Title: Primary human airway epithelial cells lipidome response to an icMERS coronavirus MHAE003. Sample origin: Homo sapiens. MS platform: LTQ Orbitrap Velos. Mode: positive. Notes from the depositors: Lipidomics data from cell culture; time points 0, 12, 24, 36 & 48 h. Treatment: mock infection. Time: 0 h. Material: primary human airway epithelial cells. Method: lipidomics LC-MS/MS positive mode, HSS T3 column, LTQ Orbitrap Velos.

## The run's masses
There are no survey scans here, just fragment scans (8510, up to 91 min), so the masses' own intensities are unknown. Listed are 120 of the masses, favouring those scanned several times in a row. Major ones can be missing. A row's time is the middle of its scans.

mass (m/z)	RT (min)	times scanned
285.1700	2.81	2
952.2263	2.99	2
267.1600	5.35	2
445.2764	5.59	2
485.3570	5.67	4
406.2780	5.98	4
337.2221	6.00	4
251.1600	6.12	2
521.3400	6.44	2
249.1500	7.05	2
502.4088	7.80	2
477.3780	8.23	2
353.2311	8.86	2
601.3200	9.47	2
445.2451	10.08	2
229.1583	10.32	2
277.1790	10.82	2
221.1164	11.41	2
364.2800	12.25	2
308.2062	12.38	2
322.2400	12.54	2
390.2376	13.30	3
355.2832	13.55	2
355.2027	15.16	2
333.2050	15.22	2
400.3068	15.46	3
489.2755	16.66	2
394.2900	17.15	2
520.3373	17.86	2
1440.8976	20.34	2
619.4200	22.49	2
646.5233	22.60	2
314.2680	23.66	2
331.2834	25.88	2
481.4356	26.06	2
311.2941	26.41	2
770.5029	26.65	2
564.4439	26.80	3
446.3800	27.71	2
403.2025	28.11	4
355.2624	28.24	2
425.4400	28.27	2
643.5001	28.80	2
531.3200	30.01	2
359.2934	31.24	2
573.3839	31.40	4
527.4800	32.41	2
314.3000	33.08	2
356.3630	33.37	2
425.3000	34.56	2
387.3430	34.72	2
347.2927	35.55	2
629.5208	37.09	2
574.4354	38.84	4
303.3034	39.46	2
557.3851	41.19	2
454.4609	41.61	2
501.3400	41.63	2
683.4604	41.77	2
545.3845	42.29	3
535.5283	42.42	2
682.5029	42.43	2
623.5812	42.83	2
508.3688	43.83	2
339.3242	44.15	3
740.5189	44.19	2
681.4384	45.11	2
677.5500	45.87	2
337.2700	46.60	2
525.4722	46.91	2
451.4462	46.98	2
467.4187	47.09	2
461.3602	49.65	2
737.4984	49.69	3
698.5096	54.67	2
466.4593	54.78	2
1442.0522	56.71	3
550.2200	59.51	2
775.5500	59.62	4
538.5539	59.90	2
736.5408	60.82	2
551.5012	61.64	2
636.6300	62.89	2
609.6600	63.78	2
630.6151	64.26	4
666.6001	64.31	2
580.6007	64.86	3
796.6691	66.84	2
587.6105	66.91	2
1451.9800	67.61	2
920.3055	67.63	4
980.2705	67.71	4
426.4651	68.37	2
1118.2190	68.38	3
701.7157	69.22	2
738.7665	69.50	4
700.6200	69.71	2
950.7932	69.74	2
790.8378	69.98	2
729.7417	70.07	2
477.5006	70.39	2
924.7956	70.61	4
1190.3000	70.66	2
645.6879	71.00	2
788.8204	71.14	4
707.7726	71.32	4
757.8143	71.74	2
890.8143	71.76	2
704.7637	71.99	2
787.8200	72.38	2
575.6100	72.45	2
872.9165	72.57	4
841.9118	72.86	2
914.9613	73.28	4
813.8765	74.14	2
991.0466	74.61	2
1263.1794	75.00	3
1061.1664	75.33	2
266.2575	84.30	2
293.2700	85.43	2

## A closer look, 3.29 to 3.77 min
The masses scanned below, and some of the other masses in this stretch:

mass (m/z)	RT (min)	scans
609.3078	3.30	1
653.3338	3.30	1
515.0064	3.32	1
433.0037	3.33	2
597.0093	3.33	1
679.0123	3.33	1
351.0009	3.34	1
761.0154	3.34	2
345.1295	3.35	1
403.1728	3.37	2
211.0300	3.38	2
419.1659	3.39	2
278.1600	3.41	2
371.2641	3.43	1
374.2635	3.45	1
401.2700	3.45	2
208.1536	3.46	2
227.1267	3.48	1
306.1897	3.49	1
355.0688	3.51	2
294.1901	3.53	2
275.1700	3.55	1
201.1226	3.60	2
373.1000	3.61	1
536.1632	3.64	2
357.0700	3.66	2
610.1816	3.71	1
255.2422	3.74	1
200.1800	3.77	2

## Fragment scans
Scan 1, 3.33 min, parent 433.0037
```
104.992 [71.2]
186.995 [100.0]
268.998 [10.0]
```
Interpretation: Likely salt cluster ion: C10H15O10Na6+. (p = 0.87)

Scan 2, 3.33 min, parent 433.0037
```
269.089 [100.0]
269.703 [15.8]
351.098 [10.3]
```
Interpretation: Likely salt cluster ion: C10H15O10Na6+. A better scan would help confirm this. (p = 0.85)

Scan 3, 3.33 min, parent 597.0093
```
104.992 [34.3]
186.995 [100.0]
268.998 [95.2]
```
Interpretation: Likely salt cluster ion: C14H21O14Na8+. (p = 0.94)

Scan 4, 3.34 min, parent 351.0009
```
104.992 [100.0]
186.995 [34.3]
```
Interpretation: Likely salt cluster ion: C8H12O8Na5+. (p = 0.76)

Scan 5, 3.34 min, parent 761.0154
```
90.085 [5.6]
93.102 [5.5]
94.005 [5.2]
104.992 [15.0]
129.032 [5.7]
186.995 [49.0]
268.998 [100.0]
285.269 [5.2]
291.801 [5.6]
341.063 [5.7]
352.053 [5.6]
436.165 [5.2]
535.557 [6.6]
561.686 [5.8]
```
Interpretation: Likely salt cluster ion: C18H27O18Na10+. (p = 0.85)

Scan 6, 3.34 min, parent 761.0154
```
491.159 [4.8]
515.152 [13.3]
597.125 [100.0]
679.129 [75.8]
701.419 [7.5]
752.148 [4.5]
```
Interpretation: Likely salt cluster ion: C18H27O18Na10+. A better scan would help confirm this. (p = 0.84)

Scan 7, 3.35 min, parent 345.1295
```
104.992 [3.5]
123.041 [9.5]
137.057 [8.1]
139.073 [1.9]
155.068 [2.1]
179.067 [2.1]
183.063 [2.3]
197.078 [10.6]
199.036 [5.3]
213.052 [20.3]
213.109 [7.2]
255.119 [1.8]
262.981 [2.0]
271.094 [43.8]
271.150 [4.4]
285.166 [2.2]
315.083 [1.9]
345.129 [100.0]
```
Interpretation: No confident match or formula.

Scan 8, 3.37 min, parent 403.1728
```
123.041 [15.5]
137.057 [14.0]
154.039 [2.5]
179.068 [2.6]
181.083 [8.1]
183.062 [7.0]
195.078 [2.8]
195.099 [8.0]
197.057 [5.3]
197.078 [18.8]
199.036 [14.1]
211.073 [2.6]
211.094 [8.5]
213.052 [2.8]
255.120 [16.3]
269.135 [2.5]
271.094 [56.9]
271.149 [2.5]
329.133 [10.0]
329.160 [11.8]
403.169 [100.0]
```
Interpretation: Tentative formulas, best first: C20H28NaO7+, score 0.08.

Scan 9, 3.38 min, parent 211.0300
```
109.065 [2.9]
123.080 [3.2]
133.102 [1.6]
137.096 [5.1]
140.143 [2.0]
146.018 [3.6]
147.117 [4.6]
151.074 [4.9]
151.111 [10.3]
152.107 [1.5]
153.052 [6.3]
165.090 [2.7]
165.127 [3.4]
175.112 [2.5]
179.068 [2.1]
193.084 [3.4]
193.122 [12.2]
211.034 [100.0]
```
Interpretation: Unknown.

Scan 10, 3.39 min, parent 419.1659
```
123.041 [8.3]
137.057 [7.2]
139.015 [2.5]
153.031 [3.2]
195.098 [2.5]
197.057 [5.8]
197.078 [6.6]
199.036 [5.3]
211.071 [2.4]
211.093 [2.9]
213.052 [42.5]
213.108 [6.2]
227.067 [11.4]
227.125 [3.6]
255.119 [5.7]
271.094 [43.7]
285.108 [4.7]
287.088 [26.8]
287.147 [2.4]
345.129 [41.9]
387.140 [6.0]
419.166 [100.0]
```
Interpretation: Precursor loses CH4O to 387.140. Tentative formulas, best first: C20H28NaO8+, score 0.17.

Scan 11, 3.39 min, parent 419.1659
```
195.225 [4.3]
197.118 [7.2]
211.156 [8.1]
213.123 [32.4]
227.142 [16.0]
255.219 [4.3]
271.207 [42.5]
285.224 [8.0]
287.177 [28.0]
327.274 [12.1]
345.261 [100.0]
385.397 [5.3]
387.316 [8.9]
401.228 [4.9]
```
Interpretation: Best ion formula, uncertain: C20H28NaO8+. Some main peaks are unassigned, so the spectrum may be mixed.

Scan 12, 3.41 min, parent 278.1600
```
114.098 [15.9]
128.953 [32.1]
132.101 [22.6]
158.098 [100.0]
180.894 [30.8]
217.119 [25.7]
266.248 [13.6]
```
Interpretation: Best ion formula, uncertain: C12H24NO6+. Another ion of the same compound would help confirm this.

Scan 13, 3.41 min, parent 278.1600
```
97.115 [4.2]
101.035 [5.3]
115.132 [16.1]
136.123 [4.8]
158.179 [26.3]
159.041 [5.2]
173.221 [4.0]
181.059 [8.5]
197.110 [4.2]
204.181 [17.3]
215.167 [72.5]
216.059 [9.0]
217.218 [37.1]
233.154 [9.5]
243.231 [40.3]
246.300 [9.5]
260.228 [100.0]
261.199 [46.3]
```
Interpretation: Best ion formula, uncertain: C12H24NO6+. Another ion of the same compound would help confirm this. Some main peaks are unassigned, so the spectrum may be mixed.

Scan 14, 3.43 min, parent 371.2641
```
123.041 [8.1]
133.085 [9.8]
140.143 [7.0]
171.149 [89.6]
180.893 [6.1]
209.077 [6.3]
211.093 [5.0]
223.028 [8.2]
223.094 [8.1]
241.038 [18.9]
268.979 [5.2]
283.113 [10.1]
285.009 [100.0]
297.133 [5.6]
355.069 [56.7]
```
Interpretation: Reads as siloxane background ion. (p = 0.95)

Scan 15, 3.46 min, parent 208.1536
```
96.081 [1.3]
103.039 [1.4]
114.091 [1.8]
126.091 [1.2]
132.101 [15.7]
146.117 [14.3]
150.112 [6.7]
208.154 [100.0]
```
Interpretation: Ion formula C9H22NO4+; adduct and structure open. (p = 1.00).
Ranked candidates for C9H22NO4 [M]+:
  tris(2-hydroxyethyl)-(2-hydroxypropyl)azanium, CC(O)C[N+](CCO)(CCO)CCO (19%)
  tris(2-hydroxyethyl)-(3-hydroxypropyl)azanium, OCCC[N+](CCO)(CCO)CCO (9%)
  not listed (72%)
Fragment ions:
  96.081 C6H10N+
  103.039 C4H7O3+
  114.091 C6H12NO+
  126.091 C7H12NO+
  132.101 C6H14NO2+ (loss of C3H8O2)
  146.117 C7H16NO2+ (loss of C2H6O2)
  150.112 C6H16NO3+ (loss of C3H6O)
  208.154 C9H22NO4+ (precursor)

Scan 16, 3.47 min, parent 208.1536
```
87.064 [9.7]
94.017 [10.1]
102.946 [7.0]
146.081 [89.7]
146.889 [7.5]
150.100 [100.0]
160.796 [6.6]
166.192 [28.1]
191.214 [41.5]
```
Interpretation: Ion formula C9H22NO4+; adduct and structure open. A better scan would help confirm this. Some main peaks are unassigned, so the spectrum may be mixed.

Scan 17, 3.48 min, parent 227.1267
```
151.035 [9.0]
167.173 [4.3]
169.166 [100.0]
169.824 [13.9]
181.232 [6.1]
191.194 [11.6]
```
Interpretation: Ion formula C12H19O4+; adduct and structure open. A better scan would help confirm this. Some main peaks are unassigned, so the spectrum may be mixed.

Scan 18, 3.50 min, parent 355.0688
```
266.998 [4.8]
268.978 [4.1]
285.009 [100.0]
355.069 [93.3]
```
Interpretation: Reads as siloxane background ion. (p = 0.95)

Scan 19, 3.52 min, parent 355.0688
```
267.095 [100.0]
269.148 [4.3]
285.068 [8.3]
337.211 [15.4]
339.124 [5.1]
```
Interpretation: Reads as siloxane background ion. A better scan would help confirm this. (p = 0.93)

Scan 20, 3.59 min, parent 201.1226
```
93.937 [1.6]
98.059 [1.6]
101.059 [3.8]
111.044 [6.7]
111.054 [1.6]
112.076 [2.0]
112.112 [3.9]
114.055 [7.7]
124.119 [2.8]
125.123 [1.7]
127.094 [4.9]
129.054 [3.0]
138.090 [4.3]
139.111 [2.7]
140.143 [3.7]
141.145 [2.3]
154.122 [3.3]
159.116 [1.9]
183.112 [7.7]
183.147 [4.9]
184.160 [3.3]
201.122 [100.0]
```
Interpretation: Best ion formula, uncertain: C9H17N2O3+. (p = 0.76).
Fragment ions:
  98.059 C5H8NO+ (loss of C4H9NO2)
  101.059 C5H9O2+ (loss of C4H8N2O)
  111.044 C6H7O2+ (loss of C3H10N2O)
  111.054 C5H7N2O+ (loss of C4H10O2)
  112.076 C6H10NO+ (loss of C3H7NO2)
  112.112 C7H14N+ (loss of C2H3NO3)
  114.055 C5H8NO2+ (loss of C4H9NO)
  129.054 C6H9O3+ (loss of C3H8N2)
  138.090 C8H12NO+ (loss of CH5NO2)
  183.112 C9H15N2O2+ (loss of H2O)
  201.122 C9H17N2O3+ (precursor)

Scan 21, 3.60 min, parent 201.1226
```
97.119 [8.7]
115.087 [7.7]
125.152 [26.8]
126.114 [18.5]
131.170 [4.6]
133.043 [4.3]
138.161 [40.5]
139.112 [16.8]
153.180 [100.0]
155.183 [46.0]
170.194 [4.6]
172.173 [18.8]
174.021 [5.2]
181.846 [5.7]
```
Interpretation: Best ion formula, uncertain: C9H17N2O3+. A better scan would help confirm this. Some main peaks are unassigned, so the spectrum may be mixed.

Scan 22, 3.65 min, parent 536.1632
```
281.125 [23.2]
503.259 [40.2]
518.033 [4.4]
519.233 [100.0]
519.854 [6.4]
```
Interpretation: Reads as siloxane background ion. A better scan would help confirm this. (p = 0.93)

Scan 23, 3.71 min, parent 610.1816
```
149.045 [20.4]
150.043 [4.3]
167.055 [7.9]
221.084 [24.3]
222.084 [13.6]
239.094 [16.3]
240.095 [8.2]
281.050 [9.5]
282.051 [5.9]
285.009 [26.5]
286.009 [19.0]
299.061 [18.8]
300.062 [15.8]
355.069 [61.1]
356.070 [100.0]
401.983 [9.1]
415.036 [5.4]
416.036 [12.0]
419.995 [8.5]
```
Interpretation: Reads as siloxane background ion. (p = 0.95)

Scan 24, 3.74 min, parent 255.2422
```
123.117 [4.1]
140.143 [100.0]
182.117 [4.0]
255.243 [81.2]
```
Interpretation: Ion formula C15H31N2O+; adduct and structure open. (p = 0.99).
Fragment ions:
  123.117 C9H15+ (loss of C6H16N2O)
  140.143 C9H18N+ (loss of C6H13NO)
  255.243 C15H31N2O+ (precursor)

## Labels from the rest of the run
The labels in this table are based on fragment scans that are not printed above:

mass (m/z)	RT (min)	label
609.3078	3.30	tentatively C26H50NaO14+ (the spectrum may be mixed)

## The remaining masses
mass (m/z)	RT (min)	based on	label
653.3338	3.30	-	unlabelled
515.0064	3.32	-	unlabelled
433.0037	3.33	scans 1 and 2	probably a salt cluster ion
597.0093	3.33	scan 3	probably a salt cluster ion
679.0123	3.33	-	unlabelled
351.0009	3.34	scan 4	probably a salt cluster ion
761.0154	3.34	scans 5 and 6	probably a salt cluster ion
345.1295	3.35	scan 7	unlabelled
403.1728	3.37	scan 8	unlabelled
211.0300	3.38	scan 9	unlabelled
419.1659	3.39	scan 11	tentatively C20H28NaO8+ (the spectrum may be mixed)
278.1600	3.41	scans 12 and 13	tentatively C12H24NO6+
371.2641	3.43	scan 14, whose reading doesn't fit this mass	unlabelled
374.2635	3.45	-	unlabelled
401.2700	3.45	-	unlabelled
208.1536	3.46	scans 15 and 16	C9H22NO4+
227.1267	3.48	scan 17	probably C12H19O4+ (the spectrum may be mixed)
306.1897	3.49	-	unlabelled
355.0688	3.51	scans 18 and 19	probably a siloxane background ion
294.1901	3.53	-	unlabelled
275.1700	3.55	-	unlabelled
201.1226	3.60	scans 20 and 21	tentatively C9H17N2O3+
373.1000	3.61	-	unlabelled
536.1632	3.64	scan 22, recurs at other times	probably a siloxane background ion (perhaps background, or a peak's tail)
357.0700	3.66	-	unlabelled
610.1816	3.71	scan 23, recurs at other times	probably a siloxane background ion (perhaps background, or a peak's tail)
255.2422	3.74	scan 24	C15H31N2O+
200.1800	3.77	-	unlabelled